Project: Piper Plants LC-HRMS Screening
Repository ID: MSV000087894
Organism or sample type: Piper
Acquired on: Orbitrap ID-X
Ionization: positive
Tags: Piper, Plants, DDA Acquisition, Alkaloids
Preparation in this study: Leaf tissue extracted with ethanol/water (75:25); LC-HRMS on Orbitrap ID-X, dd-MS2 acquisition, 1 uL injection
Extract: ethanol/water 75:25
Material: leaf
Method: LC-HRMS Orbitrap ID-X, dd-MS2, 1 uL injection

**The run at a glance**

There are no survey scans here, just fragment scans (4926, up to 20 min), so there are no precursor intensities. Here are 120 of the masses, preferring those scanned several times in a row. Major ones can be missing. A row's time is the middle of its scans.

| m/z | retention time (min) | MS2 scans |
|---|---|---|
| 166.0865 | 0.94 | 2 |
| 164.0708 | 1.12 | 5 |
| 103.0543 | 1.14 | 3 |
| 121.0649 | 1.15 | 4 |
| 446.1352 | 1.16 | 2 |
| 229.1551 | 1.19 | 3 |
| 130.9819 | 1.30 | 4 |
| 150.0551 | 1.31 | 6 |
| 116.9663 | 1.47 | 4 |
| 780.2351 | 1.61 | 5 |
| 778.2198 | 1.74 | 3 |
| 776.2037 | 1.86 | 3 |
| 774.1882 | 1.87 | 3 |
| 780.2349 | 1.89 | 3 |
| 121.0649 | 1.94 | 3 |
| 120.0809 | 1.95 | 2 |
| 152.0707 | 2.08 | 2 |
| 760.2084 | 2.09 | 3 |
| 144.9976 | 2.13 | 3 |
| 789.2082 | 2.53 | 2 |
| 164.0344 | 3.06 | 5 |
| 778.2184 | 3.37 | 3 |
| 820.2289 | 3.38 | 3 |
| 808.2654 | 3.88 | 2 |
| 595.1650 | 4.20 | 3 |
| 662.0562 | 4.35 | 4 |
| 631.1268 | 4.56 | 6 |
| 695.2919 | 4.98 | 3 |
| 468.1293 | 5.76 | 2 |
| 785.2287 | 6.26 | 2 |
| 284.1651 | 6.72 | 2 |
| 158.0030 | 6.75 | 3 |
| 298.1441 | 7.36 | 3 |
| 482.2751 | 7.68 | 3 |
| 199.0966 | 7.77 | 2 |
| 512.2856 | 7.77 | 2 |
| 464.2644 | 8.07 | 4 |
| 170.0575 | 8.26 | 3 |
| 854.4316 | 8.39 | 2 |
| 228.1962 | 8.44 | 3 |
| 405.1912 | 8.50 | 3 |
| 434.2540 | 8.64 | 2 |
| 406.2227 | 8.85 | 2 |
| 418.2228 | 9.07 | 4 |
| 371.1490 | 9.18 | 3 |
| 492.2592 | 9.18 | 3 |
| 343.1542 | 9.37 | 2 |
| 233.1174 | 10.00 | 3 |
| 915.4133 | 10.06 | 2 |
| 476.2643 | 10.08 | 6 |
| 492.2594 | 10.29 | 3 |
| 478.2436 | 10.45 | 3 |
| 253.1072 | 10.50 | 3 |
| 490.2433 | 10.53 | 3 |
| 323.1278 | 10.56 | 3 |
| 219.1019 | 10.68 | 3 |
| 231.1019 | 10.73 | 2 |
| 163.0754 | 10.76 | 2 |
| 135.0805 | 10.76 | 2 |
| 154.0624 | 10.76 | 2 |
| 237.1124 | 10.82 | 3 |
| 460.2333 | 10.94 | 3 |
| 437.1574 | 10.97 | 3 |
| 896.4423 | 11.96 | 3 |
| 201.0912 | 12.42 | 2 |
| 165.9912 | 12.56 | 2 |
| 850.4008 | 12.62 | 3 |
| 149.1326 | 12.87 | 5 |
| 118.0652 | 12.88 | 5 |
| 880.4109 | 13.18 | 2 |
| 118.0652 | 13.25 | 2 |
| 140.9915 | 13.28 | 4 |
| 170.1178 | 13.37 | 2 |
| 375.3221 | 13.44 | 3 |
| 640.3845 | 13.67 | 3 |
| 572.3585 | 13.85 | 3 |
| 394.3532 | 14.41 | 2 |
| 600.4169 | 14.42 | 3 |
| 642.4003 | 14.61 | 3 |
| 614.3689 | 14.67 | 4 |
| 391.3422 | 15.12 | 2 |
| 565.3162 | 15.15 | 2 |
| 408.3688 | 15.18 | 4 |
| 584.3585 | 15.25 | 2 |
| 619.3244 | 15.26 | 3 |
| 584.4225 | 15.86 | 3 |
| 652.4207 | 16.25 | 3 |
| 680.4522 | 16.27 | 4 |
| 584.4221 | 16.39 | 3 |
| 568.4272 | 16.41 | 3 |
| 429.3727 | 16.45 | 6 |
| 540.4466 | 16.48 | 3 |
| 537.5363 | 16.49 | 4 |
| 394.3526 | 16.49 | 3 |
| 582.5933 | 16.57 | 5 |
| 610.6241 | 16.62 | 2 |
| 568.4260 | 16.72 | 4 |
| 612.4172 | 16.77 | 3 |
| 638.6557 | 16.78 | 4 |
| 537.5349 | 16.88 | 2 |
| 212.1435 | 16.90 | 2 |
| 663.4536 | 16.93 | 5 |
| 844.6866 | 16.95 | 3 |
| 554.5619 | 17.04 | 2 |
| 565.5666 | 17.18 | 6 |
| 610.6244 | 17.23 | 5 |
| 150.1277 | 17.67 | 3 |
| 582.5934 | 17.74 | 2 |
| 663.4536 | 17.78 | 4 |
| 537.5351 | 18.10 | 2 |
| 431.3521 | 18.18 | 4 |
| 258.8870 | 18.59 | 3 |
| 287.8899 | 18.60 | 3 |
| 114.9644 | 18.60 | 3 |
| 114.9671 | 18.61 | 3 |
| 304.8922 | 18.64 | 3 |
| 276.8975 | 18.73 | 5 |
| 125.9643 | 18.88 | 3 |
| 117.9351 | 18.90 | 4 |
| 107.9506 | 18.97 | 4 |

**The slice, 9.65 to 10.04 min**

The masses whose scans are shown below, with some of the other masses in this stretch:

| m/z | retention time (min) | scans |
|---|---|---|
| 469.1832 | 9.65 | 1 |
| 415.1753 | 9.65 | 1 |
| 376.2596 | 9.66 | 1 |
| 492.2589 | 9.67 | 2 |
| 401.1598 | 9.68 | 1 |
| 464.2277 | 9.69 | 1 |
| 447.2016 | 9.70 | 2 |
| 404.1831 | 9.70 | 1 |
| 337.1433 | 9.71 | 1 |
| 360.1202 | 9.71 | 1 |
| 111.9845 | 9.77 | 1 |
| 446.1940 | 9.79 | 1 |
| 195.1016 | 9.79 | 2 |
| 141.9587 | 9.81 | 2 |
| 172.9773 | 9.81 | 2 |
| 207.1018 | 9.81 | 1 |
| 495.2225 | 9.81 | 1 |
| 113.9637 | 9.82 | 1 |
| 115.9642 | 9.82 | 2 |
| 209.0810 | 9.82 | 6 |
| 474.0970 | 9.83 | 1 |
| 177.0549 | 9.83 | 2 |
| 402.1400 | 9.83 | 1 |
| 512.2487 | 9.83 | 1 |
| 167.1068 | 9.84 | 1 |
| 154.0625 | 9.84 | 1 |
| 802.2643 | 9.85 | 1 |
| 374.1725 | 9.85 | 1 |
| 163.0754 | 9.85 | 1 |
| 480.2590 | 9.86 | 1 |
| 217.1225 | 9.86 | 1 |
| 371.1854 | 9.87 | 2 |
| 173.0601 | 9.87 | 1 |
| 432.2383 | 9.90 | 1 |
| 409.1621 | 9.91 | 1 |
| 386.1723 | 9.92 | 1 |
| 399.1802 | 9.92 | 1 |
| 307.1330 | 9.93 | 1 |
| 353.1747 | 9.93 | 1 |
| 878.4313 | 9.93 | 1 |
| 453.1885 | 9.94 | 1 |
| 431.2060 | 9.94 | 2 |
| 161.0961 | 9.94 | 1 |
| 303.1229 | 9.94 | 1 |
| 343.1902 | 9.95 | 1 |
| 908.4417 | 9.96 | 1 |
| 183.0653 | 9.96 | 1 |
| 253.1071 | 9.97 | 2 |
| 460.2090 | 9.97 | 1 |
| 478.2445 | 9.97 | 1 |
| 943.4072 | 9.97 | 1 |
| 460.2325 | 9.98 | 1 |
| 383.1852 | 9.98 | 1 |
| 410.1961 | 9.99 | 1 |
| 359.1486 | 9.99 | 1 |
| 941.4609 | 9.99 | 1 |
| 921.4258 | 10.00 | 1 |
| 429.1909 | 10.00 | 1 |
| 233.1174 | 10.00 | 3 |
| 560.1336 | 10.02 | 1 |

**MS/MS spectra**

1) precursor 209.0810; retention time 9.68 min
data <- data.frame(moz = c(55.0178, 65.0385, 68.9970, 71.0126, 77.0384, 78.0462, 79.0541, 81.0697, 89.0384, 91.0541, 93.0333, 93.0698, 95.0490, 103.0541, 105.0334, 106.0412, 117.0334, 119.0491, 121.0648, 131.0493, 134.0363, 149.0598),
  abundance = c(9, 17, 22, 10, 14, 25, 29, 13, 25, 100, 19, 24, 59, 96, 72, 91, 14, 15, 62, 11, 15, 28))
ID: Composition C11H13O4+; not identified further. Possibly formed in the source. (p = 1.00).
Peak assignments: 149.0598 C9H9O2+ (C2H4O2 lost); 134.0363 C8H6O2+•; 131.0493 C9H7O+ (C2H6O3 lost); 121.0648 C8H9O+ (C3H4O3 lost); 119.0491 C8H7O+ (C3H6O3 lost); 117.0334 C8H5O+ (C3H8O3 lost); 106.0412 C7H6O+•; 105.0334 C7H5O+; 103.0541 C8H7+; 95.0490 C6H7O+; 93.0698 C7H9+; 93.0333 C6H5O+; 91.0541 C7H7+; 89.0384 C7H5+; 81.0697 C6H9+; 79.0541 C6H7+; 78.0462 C6H6+•; 77.0384 C6H5+; 71.0126 C3H3O2+; 68.9970 C3HO2+; 65.0385 C5H5+; 55.0178 C3H3O+

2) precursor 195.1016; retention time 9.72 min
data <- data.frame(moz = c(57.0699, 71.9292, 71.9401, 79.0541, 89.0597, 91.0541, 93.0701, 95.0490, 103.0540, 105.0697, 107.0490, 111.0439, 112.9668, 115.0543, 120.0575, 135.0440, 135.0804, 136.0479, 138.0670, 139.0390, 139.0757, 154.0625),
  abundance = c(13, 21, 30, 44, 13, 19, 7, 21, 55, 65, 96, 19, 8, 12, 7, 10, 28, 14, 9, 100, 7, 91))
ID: Composition C11H15O3+; not identified further. (p = 1.00).
Peak assignments: 154.0625 C8H10O3+•; 139.0757 C8H11O2+ (C3H4O lost); 139.0390 C7H7O3+ (C4H8 lost); 135.0804 C9H11O+ (C2H4O2 lost); 135.0440 C8H7O2+ (C3H8O lost); 115.0543 C9H7+; 111.0439 C6H7O2+ (C5H8O lost); 107.0490 C7H7O+ (C4H8O2 lost); 105.0697 C8H9+ (C3H6O3 lost); 103.0540 C8H7+ (C3H8O3 lost); 95.0490 C6H7O+; 93.0701 C7H9+; 91.0541 C7H7+; 79.0541 C6H7+; 57.0699 C4H9+

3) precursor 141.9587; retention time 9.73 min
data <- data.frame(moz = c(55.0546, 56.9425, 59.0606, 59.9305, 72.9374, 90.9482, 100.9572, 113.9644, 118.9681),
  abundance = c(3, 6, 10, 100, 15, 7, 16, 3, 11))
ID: Reads as inorganic or metal-containing ion. (p = 0.80)

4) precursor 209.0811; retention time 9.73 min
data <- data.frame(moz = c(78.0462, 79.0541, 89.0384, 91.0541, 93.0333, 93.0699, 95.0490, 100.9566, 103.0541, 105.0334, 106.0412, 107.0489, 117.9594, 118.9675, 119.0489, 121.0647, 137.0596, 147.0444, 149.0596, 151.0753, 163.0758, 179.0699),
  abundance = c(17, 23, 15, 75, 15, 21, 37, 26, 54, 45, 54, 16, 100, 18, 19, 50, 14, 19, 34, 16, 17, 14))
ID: Composition C11H13O4+; not identified further. Possibly formed in the source. (p = 1.00).
Peak assignments: 179.0699 C10H11O3+ (CH2O lost); 163.0758 C10H11O2+ (CH2O2 lost); 151.0753 C9H11O2+ (C2H2O2 lost); 149.0596 C9H9O2+ (C2H4O2 lost); 147.0444 C9H7O2+ (C2H6O2 lost); 137.0596 C8H9O2+ (C3H4O2 lost); 121.0647 C8H9O+ (C3H4O3 lost); 119.0489 C8H7O+ (C3H6O3 lost); 107.0489 C7H7O+; 106.0412 C7H6O+•; 105.0334 C7H5O+; 103.0541 C8H7+; 95.0490 C6H7O+; 93.0699 C7H9+; 93.0333 C6H5O+; 91.0541 C7H7+; 89.0384 C7H5+; 79.0541 C6H7+; 78.0462 C6H6+•

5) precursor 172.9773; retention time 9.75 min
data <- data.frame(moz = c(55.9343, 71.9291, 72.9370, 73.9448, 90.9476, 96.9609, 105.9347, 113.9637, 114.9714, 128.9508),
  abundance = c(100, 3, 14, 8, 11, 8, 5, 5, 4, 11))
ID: Reads as inorganic or metal-containing ion. (p = 0.80)

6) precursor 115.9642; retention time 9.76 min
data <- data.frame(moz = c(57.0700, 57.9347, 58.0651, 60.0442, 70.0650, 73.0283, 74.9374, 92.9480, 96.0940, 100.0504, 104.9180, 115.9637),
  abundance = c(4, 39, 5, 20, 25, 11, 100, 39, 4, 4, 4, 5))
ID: Probably not a sample metabolite as such: nickel adduct ion, NiC2H4NO+. (p = 0.86)

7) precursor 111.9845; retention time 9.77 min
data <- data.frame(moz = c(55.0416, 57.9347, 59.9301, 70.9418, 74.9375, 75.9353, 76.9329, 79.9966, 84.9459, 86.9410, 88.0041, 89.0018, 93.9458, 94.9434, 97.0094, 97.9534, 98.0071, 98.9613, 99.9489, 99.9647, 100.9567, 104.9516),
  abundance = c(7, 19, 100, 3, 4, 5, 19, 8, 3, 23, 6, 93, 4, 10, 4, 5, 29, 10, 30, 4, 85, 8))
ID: Reads as inorganic or metal-containing ion. (p = 0.80)

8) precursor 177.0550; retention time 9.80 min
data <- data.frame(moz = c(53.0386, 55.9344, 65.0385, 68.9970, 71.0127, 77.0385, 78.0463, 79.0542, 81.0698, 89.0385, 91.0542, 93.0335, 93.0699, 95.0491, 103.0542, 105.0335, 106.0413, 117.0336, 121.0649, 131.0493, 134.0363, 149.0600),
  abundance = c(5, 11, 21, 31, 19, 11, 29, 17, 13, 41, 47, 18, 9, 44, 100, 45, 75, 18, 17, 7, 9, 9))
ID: Composition C10H9O3+; not identified further. Possibly formed in the source. (p = 1.00).
Peak assignments: 149.0600 C9H9O2+ (CO lost); 131.0493 C9H7O+ (CH2O2 lost); 121.0649 C8H9O+ (C2O2 lost); 117.0336 C8H5O+ (C2H4O2 lost); 106.0413 C7H6O+•; 105.0335 C7H5O+ (C3H4O2 lost); 103.0542 C8H7+ (C2H2O3 lost); 95.0491 C6H7O+ (C4H2O2 lost); 93.0699 C7H9+ (C3O3 lost); 93.0335 C6H5O+ (C4H4O2 lost); 91.0542 C7H7+ (C3H2O3 lost); 89.0385 C7H5+ (C3H4O3 lost); 79.0542 C6H7+ (C4H2O3 lost); 78.0463 C6H6+•; 77.0385 C6H5+; 71.0127 C3H3O2+; 68.9970 C3HO2+; 65.0385 C5H5+; 53.0386 C4H5+

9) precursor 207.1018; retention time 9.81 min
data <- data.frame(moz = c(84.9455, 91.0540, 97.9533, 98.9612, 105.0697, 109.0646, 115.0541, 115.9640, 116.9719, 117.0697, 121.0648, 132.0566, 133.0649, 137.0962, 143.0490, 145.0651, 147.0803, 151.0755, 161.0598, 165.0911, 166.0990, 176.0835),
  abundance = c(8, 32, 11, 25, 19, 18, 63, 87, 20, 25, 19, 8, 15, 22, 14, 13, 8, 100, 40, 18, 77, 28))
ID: Composition C12H15O3+; not identified further. (p = 0.99).
Peak assignments: 176.0835 C11H12O2+•; 166.0990 C10H14O2+•; 165.0911 C10H13O2+ (C2H2O lost); 161.0598 C10H9O2+ (C2H6O lost); 151.0755 C9H11O2+ (C3H4O lost); 147.0803 C10H11O+ (C2H4O2 lost); 145.0651 C10H9O+ (C2H6O2 lost); 143.0490 C10H7O+; 137.0962 C9H13O+ (C3H2O2 lost); 133.0649 C9H9O+ (C3H6O2 lost); 121.0648 C8H9O+ (C4H6O2 lost); 117.0697 C9H9+ (C3H6O3 lost); 115.0541 C9H7+ (C3H8O3 lost); 109.0646 C7H9O+ (C5H6O2 lost); 105.0697 C8H9+; 91.0540 C7H7+

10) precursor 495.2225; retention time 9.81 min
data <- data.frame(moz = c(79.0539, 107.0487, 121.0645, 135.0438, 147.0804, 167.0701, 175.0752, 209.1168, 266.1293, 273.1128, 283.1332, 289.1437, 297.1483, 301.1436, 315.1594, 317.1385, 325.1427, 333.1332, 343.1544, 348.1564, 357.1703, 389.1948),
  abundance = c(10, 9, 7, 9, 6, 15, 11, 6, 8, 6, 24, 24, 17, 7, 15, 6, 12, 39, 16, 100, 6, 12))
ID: Ion formula probably C25H35O10+. (p = 0.57).
Peak assignments: 389.1948 C22H29O6+; 357.1703 C21H25O5+; 348.1564 C19H24O6+•; 343.1544 C20H23O5+; 333.1332 C18H21O6+; 317.1385 C18H21O5+; 315.1594 C19H23O4+; 301.1436 C18H21O4+; 297.1483 C19H21O3+; 289.1437 C17H21O4+; 283.1332 C18H19O3+; 273.1128 C16H17O4+; 209.1168 C12H17O3+; 175.0752 C11H11O2+; 167.0701 C9H11O3+; 147.0804 C10H11O+; 135.0438 C8H7O2+; 121.0645 C8H9O+; 107.0487 C7H7O+; 79.0539 C6H7+

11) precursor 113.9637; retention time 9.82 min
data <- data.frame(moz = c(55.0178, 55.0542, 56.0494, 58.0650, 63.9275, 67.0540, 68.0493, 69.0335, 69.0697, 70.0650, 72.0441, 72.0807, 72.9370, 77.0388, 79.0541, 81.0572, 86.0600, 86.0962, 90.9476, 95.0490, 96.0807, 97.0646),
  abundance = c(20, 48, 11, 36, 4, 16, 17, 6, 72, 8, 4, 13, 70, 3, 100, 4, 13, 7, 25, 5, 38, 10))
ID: No formula scored well. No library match.

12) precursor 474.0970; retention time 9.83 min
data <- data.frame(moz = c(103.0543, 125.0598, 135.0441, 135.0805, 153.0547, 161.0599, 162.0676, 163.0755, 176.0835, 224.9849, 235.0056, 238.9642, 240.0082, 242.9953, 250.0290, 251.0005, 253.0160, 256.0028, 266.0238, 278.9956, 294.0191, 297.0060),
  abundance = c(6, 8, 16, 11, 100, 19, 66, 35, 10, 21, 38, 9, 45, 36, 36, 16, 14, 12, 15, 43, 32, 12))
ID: Fragments with one fitting formula: 153.0547 C8H9O3+, 135.0805 C9H11O+, 125.0598 C7H9O2+, 103.0543 C8H7+. Ranked ion formulas (unconfirmed): C21H20N3O8S+, score 0.48. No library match.

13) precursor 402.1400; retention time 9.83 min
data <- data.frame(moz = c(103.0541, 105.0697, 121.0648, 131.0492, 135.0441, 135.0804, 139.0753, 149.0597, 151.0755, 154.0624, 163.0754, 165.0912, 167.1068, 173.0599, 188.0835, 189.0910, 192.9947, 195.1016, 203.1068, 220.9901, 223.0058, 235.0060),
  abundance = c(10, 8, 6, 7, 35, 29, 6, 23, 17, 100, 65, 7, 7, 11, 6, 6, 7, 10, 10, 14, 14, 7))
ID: Ranked ion formulas (unconfirmed): C17H24NO10+, score 0.89. If right, neutral C17H20O10, [M+NH4]+. If C17H24NO10+: fragment formulas: 203.1068 C13H15O2+, 195.1016 C11H15O3+, 189.0910 C12H13O2+, 173.0599 C11H9O2+, 167.1068 C10H15O2+, 165.0912 C10H13O2+, 163.0754 C10H11O2+, 151.0755 C9H11O2+, 149.0597 C9H9O2+, 139.0753 C8H11O2+, 135.0804 C9H11O+, 135.0441 C8H7O2+, 131.0492 C9H7O+, 121.0648 C8H9O+, 105.0697 C8H9+, 103.0541 C8H7+. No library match.

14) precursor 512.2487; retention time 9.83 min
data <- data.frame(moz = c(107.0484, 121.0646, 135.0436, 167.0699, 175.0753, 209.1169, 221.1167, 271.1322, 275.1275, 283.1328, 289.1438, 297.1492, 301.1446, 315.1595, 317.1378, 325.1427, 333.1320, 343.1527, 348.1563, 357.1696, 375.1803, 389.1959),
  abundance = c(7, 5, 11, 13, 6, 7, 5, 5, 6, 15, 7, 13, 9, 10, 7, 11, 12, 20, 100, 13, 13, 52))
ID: Ion formula probably C25H38NO10+. (p = 0.59).
Possible structures for C25H34O10 [M+NH4]+ (probability): 0.21 7-O-Acetylneocaesalpin N, COC(=O)C1C2=CC(=O)OC2(O)CC2C1C(OC(C)=O)CC1(O)C(C)(C)CCC(OC(C)=O)C21C; 0.79 something else
Peak assignments: 389.1959 C22H29O6+; 375.1803 C21H27O6+; 348.1563 C19H24O6+•; 333.1320 C18H21O6+; 317.1378 C18H21O5+; 315.1595 C19H23O4+; 289.1438 C17H21O4+; 275.1275 C16H19O4+; 271.1322 C17H19O3+; 221.1167 C13H17O3+; 209.1169 C12H17O3+; 175.0753 C11H11O2+; 167.0699 C9H11O3+; 135.0436 C8H7O2+; 121.0646 C8H9O+; 107.0484 C7H7O+

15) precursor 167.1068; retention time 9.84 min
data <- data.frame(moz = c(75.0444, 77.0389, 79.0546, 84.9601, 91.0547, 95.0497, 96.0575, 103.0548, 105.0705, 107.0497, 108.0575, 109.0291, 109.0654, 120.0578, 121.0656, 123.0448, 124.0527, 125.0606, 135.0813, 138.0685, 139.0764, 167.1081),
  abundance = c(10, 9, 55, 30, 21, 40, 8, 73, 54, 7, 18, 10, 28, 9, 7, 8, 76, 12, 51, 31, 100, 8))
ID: C10H15O2+; most likely C10H14O2 as [M+H]+. No structure assigned. (p = 0.88).
Peak assignments: 167.1081 C10H15O2+ precursor; 124.0527 C7H8O2+•; 123.0448 C7H7O2+ (C3H8 lost); 121.0656 C8H9O+ (C2H6O lost); 109.0654 C7H9O+ (C3H6O lost); 109.0291 C6H5O2+ (C4H10 lost); 108.0575 C7H8O+•; 107.0497 C7H7O+ (C3H8O lost); 105.0705 C8H9+ (C2H6O2 lost); 103.0548 C8H7+; 95.0497 C6H7O+ (C4H8O lost); 91.0547 C7H7+ (C3H8O2 lost); 79.0546 C6H7+ (C4H8O2 lost); 77.0389 C6H5+ (C4H10O2 lost); 75.0444 C3H7O2+ (C7H8 lost)

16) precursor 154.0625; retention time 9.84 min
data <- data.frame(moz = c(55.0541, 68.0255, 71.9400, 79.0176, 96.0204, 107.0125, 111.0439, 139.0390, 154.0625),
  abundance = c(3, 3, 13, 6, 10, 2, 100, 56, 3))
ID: Fragments with one fitting formula: 139.0390 C7H7O3+, 111.0439 C6H7O2+, 79.0176 C5H3O+. Ranked ion formulas (unconfirmed): C4H13NO3P+, score 0.26. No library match. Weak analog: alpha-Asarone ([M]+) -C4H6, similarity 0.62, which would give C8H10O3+.

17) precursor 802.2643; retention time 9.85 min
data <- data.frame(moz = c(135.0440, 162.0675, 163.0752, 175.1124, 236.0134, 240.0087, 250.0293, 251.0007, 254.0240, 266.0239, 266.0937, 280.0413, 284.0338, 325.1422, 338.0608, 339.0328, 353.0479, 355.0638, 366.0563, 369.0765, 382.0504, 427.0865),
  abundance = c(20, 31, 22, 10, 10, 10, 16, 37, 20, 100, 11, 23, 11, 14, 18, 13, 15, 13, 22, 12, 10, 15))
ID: No formula scored well. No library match.

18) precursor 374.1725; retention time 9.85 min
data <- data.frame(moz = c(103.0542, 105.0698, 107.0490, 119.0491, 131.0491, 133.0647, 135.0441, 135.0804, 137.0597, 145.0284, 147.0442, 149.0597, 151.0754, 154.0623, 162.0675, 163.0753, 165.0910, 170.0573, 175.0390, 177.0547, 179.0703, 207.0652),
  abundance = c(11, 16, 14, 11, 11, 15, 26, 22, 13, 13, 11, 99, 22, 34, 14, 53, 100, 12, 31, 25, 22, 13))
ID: Fragments with one fitting formula: 165.0910 C10H13O2+, 151.0754 C9H11O2+, 137.0597 C8H9O2+, 135.0804 C9H11O+, 107.0490 C7H7O+, 105.0698 C8H9+, 103.0542 C8H7+. Ranked ion formulas (unconfirmed): C19H24N3O5+, score 0.10; C17H29NO6P+, score 0.09. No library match.

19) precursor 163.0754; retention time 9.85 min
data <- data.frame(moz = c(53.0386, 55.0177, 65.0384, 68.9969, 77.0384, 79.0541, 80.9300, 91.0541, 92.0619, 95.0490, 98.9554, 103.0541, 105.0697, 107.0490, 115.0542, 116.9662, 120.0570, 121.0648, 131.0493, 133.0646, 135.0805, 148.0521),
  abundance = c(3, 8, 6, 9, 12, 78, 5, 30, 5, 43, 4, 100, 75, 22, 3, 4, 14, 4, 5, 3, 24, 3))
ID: Composition C10H11O2+; not identified further. (p = 1.00).
Peak assignments: 135.0805 C9H11O+ (CO lost); 131.0493 C9H7O+ (CH4O lost); 120.0570 C8H8O+•; 107.0490 C7H7O+ (C3H4O lost); 105.0697 C8H9+ (C2H2O2 lost); 103.0541 C8H7+ (C2H4O2 lost); 95.0490 C6H7O+ (C4H4O lost); 91.0541 C7H7+ (C3H4O2 lost); 79.0541 C6H7+ (C4H4O2 lost); 77.0384 C6H5+ (C4H6O2 lost); 68.9969 C3HO2+ (C7H10 lost); 65.0384 C5H5+ (C5H6O2 lost); 55.0177 C3H3O+

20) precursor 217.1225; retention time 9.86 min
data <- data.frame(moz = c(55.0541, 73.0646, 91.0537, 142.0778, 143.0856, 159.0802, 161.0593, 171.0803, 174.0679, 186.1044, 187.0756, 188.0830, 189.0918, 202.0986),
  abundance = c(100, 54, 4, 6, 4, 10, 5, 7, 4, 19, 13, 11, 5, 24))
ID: Composition C14H17O2+; not identified further. (p = 0.99).
Peak assignments: 202.0986 C13H14O2+•; 189.0918 C12H13O2+ (C2H4 lost); 188.0830 C12H12O2+•; 187.0756 C12H11O2+ (C2H6 lost); 186.1044 C13H14O+•; 171.0803 C12H11O+ (C2H6O lost); 161.0593 C10H9O2+ (C4H8 lost); 159.0802 C11H11O+ (C3H6O lost); 143.0856 C11H11+ (C3H6O2 lost); 91.0537 C7H7+; 73.0646 C4H9O+; 55.0541 C4H7+

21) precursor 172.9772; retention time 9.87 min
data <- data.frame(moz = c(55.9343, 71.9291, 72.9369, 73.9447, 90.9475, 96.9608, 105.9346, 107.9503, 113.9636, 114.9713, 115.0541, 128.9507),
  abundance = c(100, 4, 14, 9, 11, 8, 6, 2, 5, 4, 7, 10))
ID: Reads as inorganic or metal-containing ion. (p = 0.80)

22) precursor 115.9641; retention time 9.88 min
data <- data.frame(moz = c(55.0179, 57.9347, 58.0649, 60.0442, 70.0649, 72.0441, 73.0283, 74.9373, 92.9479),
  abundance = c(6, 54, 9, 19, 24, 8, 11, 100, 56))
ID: Probably not a sample metabolite as such: nickel adduct ion, NiC2H4NO+. (p = 0.86)

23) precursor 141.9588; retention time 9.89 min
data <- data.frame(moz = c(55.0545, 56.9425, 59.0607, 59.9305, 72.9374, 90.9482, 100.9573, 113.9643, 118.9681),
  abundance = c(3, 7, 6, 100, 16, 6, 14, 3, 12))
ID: Reads as inorganic or metal-containing ion. (p = 0.80)

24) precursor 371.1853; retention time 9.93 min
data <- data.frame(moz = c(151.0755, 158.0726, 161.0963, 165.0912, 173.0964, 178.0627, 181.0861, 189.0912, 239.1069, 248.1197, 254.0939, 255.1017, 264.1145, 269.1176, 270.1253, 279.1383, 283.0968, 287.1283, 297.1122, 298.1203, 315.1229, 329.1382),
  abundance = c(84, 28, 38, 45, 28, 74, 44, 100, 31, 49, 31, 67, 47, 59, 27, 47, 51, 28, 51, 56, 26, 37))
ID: Composition C22H27O5+; not identified further. (p = 0.99).
Peak assignments: 329.1382 C19H21O5+ (C3H6 lost); 315.1229 C18H19O5+ (C4H8 lost); 298.1203 C18H18O4+•; 297.1122 C18H17O4+ (C4H10O lost); 287.1283 C17H19O4+ (C5H8O lost); 283.0968 C17H15O4+ (C5H12O lost); 279.1383 C19H19O2+ (C3H8O3 lost); 270.1253 C17H18O3+•; 269.1176 C17H17O3+; 264.1145 C18H16O2+•; 255.1017 C16H15O3+; 254.0939 C16H14O3+•; 248.1197 C18H16O+•; 239.1069 C16H15O2+; 189.0912 C12H13O2+; 181.0861 C10H13O3+; 178.0627 C10H10O3+•; 173.0964 C12H13O+; 165.0912 C10H13O2+; 161.0963 C11H13O+; 158.0726 C11H10O+•; 151.0755 C9H11O2+

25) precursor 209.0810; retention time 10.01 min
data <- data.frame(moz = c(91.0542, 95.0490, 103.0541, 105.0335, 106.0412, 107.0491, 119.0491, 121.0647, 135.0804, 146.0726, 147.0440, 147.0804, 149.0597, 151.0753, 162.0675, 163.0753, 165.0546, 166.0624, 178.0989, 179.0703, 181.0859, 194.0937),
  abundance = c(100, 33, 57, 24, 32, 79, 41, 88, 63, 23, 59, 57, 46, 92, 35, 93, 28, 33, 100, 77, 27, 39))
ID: Composition C11H13O4+; not identified further. (p = 0.95).
Peak assignments: 181.0859 C10H13O3+ (CO lost); 179.0703 C10H11O3+ (CH2O lost); 166.0624 C9H10O3+•; 165.0546 C9H9O3+ (C2H4O lost); 163.0753 C10H11O2+ (CH2O2 lost); 162.0675 C10H10O2+•; 151.0753 C9H11O2+ (C2H2O2 lost); 149.0597 C9H9O2+ (C2H4O2 lost); 147.0804 C10H11O+ (CH2O3 lost); 147.0440 C9H7O2+ (C2H6O2 lost); 146.0726 C10H10O+•; 135.0804 C9H11O+ (C2H2O3 lost); 121.0647 C8H9O+ (C3H4O3 lost); 119.0491 C8H7O+ (C3H6O3 lost); 107.0491 C7H7O+; 106.0412 C7H6O+•; 105.0335 C7H5O+; 103.0541 C8H7+; 95.0490 C6H7O+; 91.0542 C7H7+

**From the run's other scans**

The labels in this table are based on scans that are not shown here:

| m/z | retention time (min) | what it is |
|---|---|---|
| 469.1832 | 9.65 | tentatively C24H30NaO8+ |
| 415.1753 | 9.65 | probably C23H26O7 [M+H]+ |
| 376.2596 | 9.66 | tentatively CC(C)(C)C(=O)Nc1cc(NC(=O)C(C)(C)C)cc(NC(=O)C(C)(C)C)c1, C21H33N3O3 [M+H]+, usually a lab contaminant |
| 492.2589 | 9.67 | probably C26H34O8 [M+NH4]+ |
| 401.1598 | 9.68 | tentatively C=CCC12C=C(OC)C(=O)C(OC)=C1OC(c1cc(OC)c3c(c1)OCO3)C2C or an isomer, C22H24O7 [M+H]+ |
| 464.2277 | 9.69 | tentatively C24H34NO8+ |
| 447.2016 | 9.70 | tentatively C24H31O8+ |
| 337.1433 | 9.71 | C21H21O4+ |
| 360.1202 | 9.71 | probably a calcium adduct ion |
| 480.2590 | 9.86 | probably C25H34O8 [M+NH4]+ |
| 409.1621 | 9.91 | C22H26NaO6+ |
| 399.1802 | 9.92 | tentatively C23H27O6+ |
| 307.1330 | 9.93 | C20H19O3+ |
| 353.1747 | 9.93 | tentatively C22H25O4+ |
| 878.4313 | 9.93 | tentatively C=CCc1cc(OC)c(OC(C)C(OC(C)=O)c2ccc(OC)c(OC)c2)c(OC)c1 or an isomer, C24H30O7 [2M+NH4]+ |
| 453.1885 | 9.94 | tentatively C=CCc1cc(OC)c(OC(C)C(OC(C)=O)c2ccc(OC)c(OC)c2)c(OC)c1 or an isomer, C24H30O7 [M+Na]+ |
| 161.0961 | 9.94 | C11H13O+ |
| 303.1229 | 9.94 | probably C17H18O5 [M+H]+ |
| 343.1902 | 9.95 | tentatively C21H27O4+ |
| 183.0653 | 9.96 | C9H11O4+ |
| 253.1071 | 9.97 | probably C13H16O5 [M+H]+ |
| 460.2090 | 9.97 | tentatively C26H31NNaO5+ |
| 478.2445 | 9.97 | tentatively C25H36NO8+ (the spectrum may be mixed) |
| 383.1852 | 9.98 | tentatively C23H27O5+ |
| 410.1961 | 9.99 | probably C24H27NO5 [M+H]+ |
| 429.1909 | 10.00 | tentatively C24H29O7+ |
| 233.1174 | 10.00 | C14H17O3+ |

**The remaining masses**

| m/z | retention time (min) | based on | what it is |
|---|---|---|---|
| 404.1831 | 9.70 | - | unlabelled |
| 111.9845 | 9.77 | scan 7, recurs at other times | probably an inorganic or metal-containing ion (perhaps background, or a peak's tail) |
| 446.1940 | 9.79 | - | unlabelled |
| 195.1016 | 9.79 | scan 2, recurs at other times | C11H15O3+ (perhaps background, or a peak's tail) |
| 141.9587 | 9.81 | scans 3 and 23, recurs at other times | probably an inorganic or metal-containing ion (perhaps background, or a peak's tail) |
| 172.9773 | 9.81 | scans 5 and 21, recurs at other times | probably an inorganic or metal-containing ion (perhaps background, or a peak's tail) |
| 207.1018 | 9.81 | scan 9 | C12H15O3+ |
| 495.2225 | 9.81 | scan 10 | tentatively C25H35O10+ |
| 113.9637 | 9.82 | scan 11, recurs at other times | unlabelled (perhaps background, or a peak's tail) |
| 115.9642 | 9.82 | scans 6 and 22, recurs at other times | probably a nickel adduct ion (perhaps background, or a peak's tail) |
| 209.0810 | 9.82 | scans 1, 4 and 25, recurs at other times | C11H13O4+ (perhaps background, or a peak's tail) |
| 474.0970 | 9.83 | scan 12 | unlabelled |
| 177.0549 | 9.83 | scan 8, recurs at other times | C10H9O3+ (perhaps background, or a peak's tail) |
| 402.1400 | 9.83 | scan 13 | unlabelled |
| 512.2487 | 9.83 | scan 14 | tentatively C25H38NO10+ |
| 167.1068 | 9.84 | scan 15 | probably C10H14O2 [M+H]+ |
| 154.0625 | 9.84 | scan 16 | unlabelled |
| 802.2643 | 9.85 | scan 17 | unlabelled |
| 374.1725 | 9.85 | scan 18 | unlabelled |
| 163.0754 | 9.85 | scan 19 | C10H11O2+ |
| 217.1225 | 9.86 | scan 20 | C14H17O2+ |
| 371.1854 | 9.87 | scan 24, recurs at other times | C22H27O5+ (perhaps background, or a peak's tail) |
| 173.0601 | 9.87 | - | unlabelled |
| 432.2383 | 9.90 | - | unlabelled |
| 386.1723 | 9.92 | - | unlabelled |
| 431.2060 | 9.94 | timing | probably [M+H]+ of the molecule that gives 453.1885 (C24H30O7) |
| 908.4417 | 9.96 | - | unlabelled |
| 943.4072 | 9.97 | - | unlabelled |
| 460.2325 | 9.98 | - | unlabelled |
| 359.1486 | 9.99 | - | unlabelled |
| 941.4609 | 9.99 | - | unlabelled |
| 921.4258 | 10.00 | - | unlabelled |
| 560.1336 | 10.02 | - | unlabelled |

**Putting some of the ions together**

- At 9.94 min, 2 masses probably come from one molecule, tentatively C=CCc1cc(OC)c(OC(C)C(OC(C)=O)c2ccc(OC)c(OC)c2)c(OC)c1 or an isomer (C24H30O7): 453.1885 [M+Na]+ and 431.2060 [M+H]+.